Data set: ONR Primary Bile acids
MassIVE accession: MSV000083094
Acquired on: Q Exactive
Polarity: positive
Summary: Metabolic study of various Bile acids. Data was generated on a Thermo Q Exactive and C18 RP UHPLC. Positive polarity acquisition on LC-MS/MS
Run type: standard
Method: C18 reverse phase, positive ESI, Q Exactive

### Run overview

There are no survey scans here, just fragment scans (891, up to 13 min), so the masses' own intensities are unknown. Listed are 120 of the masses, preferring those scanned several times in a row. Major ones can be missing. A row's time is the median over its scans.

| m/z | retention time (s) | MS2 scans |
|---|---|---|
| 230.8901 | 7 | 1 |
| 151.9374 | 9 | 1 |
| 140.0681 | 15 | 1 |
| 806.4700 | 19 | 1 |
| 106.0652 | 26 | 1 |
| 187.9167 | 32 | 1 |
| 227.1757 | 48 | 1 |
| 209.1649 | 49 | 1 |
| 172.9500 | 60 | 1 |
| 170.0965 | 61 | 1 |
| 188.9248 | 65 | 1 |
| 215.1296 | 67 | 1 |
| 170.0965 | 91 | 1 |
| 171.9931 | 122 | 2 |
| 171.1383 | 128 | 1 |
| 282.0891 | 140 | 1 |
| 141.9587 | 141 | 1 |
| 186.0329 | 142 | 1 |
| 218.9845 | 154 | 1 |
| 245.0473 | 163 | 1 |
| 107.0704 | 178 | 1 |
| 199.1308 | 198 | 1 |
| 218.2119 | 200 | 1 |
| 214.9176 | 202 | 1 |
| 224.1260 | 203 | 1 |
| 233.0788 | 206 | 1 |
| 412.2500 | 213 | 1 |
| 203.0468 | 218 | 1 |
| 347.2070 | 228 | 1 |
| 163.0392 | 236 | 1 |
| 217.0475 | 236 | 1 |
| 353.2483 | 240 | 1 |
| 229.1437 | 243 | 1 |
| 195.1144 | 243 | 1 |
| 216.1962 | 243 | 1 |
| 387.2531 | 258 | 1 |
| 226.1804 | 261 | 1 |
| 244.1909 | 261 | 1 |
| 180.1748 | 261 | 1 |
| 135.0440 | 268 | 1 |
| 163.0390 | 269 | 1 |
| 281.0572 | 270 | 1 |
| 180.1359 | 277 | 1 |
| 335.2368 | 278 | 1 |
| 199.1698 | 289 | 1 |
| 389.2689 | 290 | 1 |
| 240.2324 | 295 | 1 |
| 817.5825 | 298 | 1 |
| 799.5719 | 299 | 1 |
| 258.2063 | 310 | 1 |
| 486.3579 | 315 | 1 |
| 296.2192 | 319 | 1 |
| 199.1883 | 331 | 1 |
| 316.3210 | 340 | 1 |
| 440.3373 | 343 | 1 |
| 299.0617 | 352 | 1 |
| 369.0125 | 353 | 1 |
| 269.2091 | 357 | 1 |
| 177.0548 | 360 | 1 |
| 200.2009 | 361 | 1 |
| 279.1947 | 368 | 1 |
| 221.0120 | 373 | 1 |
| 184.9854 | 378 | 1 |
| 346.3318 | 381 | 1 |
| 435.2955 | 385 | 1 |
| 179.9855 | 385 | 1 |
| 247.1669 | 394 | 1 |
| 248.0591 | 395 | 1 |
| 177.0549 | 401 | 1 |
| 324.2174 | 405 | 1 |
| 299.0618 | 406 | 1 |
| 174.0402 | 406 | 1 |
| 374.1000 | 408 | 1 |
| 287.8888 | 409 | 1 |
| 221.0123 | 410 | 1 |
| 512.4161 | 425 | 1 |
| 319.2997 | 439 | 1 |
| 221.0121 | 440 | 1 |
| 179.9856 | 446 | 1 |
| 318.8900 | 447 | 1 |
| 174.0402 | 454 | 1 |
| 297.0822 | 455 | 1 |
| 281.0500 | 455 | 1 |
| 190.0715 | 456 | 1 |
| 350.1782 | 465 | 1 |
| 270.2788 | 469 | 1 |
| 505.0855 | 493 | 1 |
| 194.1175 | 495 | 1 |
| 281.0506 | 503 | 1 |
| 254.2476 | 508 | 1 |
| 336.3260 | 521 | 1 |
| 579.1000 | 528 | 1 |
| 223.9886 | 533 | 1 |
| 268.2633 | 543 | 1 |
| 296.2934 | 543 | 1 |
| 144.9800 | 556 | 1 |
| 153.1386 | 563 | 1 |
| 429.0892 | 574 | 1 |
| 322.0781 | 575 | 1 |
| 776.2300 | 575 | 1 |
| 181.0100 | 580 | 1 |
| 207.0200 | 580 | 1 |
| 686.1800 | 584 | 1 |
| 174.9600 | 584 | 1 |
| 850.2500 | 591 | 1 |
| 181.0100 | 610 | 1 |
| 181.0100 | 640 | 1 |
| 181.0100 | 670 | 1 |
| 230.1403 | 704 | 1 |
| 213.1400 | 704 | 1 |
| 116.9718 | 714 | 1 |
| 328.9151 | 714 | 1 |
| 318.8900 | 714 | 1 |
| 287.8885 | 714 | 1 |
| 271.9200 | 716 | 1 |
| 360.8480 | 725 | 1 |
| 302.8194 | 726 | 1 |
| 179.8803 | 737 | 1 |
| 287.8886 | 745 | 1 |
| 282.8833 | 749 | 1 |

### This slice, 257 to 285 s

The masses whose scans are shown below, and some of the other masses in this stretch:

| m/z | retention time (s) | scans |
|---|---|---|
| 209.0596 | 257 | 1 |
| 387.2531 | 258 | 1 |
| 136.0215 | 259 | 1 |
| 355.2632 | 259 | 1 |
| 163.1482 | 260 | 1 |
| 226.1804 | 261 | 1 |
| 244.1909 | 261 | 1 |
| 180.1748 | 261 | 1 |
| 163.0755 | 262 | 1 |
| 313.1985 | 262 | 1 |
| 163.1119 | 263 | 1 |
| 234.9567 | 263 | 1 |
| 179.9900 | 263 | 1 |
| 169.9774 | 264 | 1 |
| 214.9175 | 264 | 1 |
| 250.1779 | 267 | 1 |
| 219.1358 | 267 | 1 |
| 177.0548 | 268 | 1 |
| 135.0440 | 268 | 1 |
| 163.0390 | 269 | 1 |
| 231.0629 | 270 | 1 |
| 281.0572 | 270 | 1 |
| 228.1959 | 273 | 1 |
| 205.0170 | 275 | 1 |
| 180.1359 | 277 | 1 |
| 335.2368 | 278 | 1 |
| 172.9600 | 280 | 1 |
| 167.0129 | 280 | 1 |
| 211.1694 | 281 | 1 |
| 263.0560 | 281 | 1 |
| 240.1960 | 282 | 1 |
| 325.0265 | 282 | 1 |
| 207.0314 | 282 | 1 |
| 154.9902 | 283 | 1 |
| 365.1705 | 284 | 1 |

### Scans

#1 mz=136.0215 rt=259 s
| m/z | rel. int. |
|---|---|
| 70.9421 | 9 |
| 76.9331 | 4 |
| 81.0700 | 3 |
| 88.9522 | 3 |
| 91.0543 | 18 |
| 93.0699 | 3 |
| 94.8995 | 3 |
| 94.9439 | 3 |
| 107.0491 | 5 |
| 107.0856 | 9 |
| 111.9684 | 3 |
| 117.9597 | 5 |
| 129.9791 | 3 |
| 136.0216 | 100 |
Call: No confident formula. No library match.

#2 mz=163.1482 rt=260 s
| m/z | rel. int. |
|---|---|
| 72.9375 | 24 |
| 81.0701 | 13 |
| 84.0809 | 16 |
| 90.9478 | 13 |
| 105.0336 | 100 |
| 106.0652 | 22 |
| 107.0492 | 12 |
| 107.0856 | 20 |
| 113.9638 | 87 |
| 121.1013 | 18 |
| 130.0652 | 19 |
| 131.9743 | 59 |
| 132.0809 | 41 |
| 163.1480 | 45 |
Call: Mass differences fit C3H6 to 121.1013, C4H8 to 107.0856. No confident formula. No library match.

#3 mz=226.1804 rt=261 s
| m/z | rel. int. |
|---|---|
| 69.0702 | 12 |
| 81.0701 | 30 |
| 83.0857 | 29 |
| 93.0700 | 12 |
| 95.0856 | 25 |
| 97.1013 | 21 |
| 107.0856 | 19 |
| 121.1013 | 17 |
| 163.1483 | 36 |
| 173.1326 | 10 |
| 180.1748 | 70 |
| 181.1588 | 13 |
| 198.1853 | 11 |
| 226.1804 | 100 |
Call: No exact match. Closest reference: FA 13:1;O2 ([M+H-H2O]+ 227.1642), shifted by -0.9840 (+HN -O). Ion formula C13H24NO2+. Suggests O replaced by NH (such as acid to amide). The formula is firmer than the structure.
Peak assignments: 69.0702 C5H9+; 81.0701 C6H9+; 83.0857 C6H11+; 93.0700 C7H9+; 95.0856 C7H11+; 97.1013 C7H13+; 107.0856 C8H11+; 121.1013 C9H13+; 163.1483 C12H19+ loss of CH5NO2; 180.1748 C12H22N+ loss of CH2O2; 181.1588 C12H21O+ loss of CH3NO; 226.1804 C13H24NO2+ precursor

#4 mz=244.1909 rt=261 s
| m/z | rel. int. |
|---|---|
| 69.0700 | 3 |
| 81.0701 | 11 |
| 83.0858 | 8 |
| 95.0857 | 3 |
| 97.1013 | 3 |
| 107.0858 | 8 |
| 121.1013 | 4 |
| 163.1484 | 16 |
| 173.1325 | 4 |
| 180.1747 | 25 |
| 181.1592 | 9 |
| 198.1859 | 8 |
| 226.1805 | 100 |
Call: C13H26NO3+; most likely C13H25NO3 as [M+H]+. No structure assigned. (p = 0.97). Likely class: Fatty Acyls.
Peak assignments: 81.0701 C6H9+; 83.0858 C6H11+; 107.0858 C8H11+; 121.1013 C9H13+; 163.1484 C12H19+; 180.1747 C12H22N+ loss of CH2O2 + H2O; 181.1592 C12H21O+ loss of CH5NO2; 198.1859 C12H24NO+ loss of CH2O2; 226.1805 C13H24NO2+ loss of H2O
Candidates for C13H25NO3 [M+H]+, with the chance of each: 13-amino-13-oxotridecanoic acid, NC(=O)CCCCCCCCCCCC(=O)O (in silico) 0.21; none of these 0.79

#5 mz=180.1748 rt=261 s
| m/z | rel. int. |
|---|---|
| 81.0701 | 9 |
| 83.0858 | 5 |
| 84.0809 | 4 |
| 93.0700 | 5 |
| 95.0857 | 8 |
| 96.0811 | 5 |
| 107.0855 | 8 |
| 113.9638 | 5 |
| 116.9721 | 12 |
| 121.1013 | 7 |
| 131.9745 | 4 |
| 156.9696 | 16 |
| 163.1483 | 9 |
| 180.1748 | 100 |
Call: The ion is C12H22N+. May be an in-source fragment. (p = 1.00).
Peak assignments: 81.0701 C6H9+ loss of C6H13N; 83.0858 C6H11+ loss of C6H11N; 84.0809 C5H10N+ loss of C7H12; 93.0700 C7H9+ loss of C5H13N; 95.0857 C7H11+ loss of C5H11N; 96.0811 C6H10N+ loss of C6H12; 107.0855 C8H11+ loss of C4H11N; 121.1013 C9H13+ loss of C3H9N; 163.1483 C12H19+ loss of NH3; 180.1748 C12H22N+ precursor

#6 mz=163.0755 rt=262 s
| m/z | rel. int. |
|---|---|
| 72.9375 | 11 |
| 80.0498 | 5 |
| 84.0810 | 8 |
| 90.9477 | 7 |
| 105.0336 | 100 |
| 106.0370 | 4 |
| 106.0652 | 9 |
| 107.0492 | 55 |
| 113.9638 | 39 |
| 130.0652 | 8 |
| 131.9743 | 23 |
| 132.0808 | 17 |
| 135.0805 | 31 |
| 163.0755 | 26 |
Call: The ion is C10H11O2+. A better scan would help confirm this. (p = 0.92).
Peak assignments: 105.0336 C7H5O+ loss of C3H6O; 107.0492 C7H7O+ loss of C3H4O; 135.0805 C9H11O+ loss of CO; 163.0755 C10H11O2+ precursor
Candidates, with the chance of each: 3-hydroxypropyl benzoate, O=C(OCCCO)c1ccccc1 as [M+H-H2O]+ 0.04; Benzoylacetone, CC(=O)CC(=O)c1ccccc1 as [M+H]+ 0.04; Allyl benzoate, C=CCOC(=O)c1ccccc1 as [M+H]+ 0.03; none of these 0.89

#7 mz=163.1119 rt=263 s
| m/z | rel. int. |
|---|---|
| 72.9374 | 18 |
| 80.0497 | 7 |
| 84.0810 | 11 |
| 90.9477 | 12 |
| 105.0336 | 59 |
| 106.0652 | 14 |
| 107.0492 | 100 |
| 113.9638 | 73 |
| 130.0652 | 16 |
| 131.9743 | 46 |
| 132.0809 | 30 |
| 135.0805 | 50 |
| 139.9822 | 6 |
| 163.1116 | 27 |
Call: Mass differences fit C2H4 to 135.0805, C4H8 to 107.0492. No confident formula. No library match.

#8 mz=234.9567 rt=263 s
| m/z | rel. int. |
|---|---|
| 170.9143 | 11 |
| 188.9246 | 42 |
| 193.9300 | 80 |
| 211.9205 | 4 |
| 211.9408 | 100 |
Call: Likely inorganic or metal-containing ion. (p = 0.80)

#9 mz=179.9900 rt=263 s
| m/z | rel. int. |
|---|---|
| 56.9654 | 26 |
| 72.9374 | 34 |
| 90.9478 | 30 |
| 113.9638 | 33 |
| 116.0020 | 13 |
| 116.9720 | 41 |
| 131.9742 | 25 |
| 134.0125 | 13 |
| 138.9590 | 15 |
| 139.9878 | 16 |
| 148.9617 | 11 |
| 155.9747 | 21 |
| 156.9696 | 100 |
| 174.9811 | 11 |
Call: Likely inorganic or metal-containing ion. (p = 0.80)

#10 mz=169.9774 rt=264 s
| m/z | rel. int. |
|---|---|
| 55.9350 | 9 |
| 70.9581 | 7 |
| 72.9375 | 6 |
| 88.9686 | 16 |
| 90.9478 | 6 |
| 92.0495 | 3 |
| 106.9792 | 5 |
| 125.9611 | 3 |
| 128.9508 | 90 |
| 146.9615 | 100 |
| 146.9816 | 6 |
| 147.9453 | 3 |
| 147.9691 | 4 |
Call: Likely inorganic or metal-containing ion. (p = 0.80)

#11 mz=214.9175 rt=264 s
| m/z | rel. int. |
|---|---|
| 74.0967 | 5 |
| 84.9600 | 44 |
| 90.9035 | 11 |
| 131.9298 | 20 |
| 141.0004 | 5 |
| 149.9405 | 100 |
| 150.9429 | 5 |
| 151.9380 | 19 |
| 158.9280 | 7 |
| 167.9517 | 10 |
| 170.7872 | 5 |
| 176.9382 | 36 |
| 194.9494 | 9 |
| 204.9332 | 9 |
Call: Likely inorganic or metal-containing ion. (p = 0.80)

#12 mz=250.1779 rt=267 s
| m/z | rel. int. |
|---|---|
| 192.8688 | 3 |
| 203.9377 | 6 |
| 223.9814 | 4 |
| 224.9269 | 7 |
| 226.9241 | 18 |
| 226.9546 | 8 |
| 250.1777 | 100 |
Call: The ion is C13H25NNaO2+. Another ion of the same compound would help confirm this.

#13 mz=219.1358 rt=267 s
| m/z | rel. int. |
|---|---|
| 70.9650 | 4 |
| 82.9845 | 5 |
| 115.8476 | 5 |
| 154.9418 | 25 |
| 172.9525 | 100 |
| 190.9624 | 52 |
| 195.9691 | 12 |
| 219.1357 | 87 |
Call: Ion formula probably C12H20NaO2+. Another ion of the same compound would help confirm this. Some main peaks are unassigned, so the spectrum may be mixed.

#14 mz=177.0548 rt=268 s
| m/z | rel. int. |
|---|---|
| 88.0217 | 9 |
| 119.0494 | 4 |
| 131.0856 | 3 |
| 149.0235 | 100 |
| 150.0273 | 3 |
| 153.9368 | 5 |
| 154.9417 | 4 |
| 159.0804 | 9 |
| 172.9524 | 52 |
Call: C10H9O3+; most likely C10H8O3 as [M+H]+. No structure assigned. (p = 0.82).
Peak assignments: 119.0494 C8H7O+ loss of C2H2O2; 149.0235 C8H5O3+ loss of C2H4
Candidates, with the chance of each: 4-(1,3-dioxol-2-yl)benzaldehyde, O=Cc1ccc(C2OC=CO2)cc1 as [M+H]+ 0.21; Monoethyl phthalate, CCOC(=O)c1ccccc1C(=O)O as [M+H-H2O]+ 0.10; 1a-methyl-7aH-oxireno[2,3-b]chromen-7-one, CC12Oc3ccccc3C(=O)C1O2 as [M+H]+ 0.08; phenoxymethyl prop-2-ynoate, C#CC(=O)OCOc1ccccc1 as [M+H]+ 0.03; none of these 0.58

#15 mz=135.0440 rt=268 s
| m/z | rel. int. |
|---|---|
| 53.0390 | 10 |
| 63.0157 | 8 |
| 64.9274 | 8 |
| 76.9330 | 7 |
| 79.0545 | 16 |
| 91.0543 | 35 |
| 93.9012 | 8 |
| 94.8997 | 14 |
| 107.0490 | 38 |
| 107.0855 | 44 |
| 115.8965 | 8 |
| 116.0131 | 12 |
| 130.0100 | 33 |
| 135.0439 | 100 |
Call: The ion is C8H7O2+.

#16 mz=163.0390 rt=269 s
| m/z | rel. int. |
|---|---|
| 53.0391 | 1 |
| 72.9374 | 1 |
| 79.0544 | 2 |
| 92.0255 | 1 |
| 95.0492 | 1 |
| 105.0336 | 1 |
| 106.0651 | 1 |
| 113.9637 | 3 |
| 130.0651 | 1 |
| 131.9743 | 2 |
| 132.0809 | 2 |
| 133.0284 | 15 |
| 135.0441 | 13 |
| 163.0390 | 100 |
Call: C9H7O3+; most likely C9H6O3 as [M+H]+. No structure assigned. (p = 0.71).
Peak assignments: 79.0544 C6H7+ loss of C3O3; 105.0336 C7H5O+ loss of C2H2O2; 133.0284 C8H5O2+ loss of CH2O; 135.0441 C8H7O2+ loss of CO; 163.0390 C9H7O3+ precursor
Candidates for C9H6O3 [M+H]+, with the chance of each: 4-Methylphthalic anhydride, Cc1ccc2c(c1)C(=O)OC2=O 0.08; isochromene-1,4-dione, O=C1COC(=O)c2ccccc21 0.08; 3-Methylphthalic anhydride, Cc1cccc2c1C(=O)OC2=O 0.06; none of these 0.78

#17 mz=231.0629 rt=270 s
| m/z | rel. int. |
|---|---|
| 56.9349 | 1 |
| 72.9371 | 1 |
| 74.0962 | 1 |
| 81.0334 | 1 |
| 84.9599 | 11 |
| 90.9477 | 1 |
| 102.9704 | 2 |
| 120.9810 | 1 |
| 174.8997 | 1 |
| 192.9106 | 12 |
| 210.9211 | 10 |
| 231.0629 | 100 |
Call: Ion formula probably C11H12NaO4+. Another ion of the same compound would help confirm this.

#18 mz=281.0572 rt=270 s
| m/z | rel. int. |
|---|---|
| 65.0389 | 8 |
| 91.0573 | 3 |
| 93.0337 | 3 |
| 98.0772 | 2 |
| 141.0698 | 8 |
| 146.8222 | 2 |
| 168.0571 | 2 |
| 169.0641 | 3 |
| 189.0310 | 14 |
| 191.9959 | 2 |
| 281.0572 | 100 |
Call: Ion formula probably C15H14KO3+. (p = 0.68).
Peak assignments: 65.0389 C5H5+; 93.0337 C6H5O+; 141.0698 C11H9+; 168.0571 C12H8O+•; 169.0641 C12H9O+; 189.0310 C9H10KO2+ loss of C6H4O; 281.0572 C15H14KO3+ precursor

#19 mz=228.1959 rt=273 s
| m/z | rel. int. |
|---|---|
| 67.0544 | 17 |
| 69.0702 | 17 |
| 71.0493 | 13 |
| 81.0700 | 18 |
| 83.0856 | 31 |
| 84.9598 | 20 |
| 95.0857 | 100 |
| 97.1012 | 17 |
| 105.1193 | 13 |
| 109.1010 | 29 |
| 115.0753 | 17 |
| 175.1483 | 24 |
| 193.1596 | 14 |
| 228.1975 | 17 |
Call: The ion is C13H26NO2+. (p = 1.00).
Peak assignments: 67.0544 C5H7+; 69.0702 C5H9+; 71.0493 C4H7O+; 81.0700 C6H9+; 83.0856 C6H11+; 95.0857 C7H11+; 97.1012 C7H13+; 109.1010 C8H13+; 115.0753 C6H11O2+; 175.1483 C13H19+ loss of 2 H2O + NH3; 193.1596 C13H21O+ loss of H2O + NH3; 228.1975 C13H26NO2+ precursor

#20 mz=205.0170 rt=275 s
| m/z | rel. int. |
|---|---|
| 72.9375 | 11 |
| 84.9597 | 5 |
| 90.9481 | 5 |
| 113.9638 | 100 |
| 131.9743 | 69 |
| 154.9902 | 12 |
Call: Likely inorganic or metal-containing ion. (p = 0.80)

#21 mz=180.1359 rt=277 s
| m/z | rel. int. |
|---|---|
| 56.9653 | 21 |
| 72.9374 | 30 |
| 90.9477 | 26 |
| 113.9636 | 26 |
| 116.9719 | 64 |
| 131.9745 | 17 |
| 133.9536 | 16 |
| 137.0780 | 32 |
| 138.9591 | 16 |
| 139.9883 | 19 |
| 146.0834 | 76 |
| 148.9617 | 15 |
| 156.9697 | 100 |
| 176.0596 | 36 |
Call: The ion is C9H19NNaO+. Another ion of the same compound would help confirm this. Some main peaks are unassigned, so the spectrum may be mixed.

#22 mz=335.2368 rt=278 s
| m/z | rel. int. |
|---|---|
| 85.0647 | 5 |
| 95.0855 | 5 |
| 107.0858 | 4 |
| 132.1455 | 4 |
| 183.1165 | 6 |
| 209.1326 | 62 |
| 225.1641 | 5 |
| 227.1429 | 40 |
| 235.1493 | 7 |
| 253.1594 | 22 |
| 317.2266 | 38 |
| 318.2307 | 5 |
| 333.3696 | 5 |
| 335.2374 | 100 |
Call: Ion formula probably C24H31O+. (p = 0.70).
Peak assignments: 85.0647 C5H9O+; 95.0855 C7H11+; 107.0858 C8H11+; 183.1165 C14H15+; 209.1326 C16H17+; 225.1641 C17H21+; 227.1429 C16H19O+; 235.1493 C18H19+; 253.1594 C18H21O+ loss of C6H10; 317.2266 C24H29+ loss of H2O; 335.2374 C24H31O+ precursor

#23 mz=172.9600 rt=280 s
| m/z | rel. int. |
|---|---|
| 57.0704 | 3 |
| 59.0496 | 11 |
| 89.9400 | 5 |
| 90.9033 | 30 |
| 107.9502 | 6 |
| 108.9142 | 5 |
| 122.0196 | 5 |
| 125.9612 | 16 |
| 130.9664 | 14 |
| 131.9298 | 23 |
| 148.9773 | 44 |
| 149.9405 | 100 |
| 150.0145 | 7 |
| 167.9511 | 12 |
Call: Likely inorganic or metal-containing ion. (p = 0.80)

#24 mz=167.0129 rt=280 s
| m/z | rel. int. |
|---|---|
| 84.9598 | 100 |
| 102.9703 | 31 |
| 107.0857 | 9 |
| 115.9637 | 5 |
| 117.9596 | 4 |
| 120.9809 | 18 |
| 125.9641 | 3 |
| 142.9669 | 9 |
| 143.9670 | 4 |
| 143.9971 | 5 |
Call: Likely inorganic or metal-containing ion. (p = 0.80)

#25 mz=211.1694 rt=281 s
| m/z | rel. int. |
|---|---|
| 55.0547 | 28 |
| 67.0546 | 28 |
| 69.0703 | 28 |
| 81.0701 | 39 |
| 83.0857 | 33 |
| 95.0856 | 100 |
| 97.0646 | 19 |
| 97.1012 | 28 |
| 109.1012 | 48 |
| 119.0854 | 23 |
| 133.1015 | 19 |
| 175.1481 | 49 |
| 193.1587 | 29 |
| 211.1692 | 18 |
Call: The ion is C13H23O2+. (p = 1.00).
Peak assignments: 55.0547 C4H7+; 67.0546 C5H7+; 69.0703 C5H9+; 81.0701 C6H9+; 83.0857 C6H11+; 95.0856 C7H11+; 97.0646 C6H9O+; 97.1012 C7H13+; 109.1012 C8H13+; 133.1015 C10H13+; 175.1481 C13H19+ loss of 2 H2O; 193.1587 C13H21O+ loss of H2O; 211.1692 C13H23O2+ precursor

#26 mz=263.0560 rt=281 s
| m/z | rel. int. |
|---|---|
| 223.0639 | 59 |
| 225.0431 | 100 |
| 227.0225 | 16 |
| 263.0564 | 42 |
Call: Likely siloxane background ion. (p = 0.95)

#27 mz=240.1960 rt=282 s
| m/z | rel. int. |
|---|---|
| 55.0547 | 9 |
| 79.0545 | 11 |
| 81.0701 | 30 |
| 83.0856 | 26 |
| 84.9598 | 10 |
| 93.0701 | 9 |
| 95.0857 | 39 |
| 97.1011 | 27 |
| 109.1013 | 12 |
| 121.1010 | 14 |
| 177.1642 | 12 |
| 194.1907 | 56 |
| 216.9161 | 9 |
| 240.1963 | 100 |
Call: Ion formula probably C14H26NO2+. Another ion of the same compound would help confirm this. (p = 0.84).
Peak assignments: 55.0547 C4H7+; 79.0545 C6H7+; 81.0701 C6H9+; 83.0856 C6H11+; 93.0701 C7H9+; 95.0857 C7H11+; 97.1011 C7H13+; 109.1013 C8H13+; 121.1010 C9H13+; 177.1642 C13H21+ loss of CH5NO2; 194.1907 C13H24N+ loss of CH2O2; 240.1963 C14H26NO2+ precursor

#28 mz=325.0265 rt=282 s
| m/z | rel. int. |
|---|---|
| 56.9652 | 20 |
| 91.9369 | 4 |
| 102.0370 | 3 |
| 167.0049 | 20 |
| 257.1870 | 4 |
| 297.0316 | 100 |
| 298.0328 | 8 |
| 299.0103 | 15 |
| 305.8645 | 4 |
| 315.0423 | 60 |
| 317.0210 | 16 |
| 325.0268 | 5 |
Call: Reads as calcium adduct ion (CaC9H17O8S+). (p = 0.63)

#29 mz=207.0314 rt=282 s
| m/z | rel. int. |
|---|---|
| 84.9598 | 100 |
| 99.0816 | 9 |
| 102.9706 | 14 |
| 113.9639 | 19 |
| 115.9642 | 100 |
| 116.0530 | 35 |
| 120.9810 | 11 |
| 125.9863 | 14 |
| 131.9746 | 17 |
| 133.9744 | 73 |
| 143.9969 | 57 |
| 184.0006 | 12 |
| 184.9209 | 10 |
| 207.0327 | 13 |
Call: Likely inorganic or metal-containing ion. (p = 0.80)

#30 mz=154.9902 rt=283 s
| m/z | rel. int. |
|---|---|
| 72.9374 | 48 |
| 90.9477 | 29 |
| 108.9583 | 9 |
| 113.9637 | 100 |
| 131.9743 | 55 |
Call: Likely inorganic or metal-containing ion. (p = 0.80)

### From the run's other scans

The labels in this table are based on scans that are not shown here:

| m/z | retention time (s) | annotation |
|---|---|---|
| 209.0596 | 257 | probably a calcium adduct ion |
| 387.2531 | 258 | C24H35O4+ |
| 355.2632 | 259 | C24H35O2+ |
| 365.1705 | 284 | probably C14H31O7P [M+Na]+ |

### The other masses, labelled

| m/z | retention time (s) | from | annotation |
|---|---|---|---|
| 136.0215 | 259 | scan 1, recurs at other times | no label (perhaps background, or a peak's tail) |
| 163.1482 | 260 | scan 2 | no label |
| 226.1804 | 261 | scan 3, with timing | probably [M+H-H2O]+ of the molecule that gives 244.1909 (C13H25NO3) |
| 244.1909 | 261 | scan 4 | probably C13H25NO3 [M+H]+ |
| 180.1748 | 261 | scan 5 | C12H22N+ |
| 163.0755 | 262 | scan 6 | probably C10H11O2+ |
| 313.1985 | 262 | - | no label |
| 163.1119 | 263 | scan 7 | no label |
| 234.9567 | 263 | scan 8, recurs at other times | probably an inorganic or metal-containing ion (perhaps background, or a peak's tail) |
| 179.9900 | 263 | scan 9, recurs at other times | probably an inorganic or metal-containing ion (perhaps background, or a peak's tail) |
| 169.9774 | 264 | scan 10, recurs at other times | probably an inorganic or metal-containing ion (perhaps background, or a peak's tail) |
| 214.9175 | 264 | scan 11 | probably an inorganic or metal-containing ion |
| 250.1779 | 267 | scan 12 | probably C13H25NNaO2+ |
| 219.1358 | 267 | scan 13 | tentatively C12H20NaO2+ (the spectrum may be mixed) |
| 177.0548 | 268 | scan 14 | probably C10H8O3 [M+H]+ |
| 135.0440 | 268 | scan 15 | probably C8H7O2+ |
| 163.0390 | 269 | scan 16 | probably C9H6O3 [M+H]+ |
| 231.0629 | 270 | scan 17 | tentatively C11H12NaO4+ |
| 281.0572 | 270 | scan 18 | tentatively C15H14KO3+ |
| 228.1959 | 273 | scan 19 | C13H26NO2+ |
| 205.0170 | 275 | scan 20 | probably an inorganic or metal-containing ion |
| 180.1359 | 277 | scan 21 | probably C9H19NNaO+ (the spectrum may be mixed) |
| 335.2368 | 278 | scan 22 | tentatively C24H31O+ |
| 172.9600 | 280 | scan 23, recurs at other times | probably an inorganic or metal-containing ion (perhaps background, or a peak's tail) |
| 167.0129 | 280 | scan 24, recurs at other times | probably an inorganic or metal-containing ion (perhaps background, or a peak's tail) |
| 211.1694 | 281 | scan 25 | C13H23O2+ |
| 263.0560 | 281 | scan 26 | probably a siloxane background ion |
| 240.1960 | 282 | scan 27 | tentatively C14H26NO2+ |
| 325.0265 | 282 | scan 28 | probably a calcium adduct ion |
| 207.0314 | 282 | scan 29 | probably an inorganic or metal-containing ion |
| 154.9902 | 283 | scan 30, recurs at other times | probably an inorganic or metal-containing ion (perhaps background, or a peak's tail) |

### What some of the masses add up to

- At 261 s, 2 masses probably come from one molecule, C13H25NO3: 244.1909 [M+H]+ and 226.1804 [M+H-H2O]+.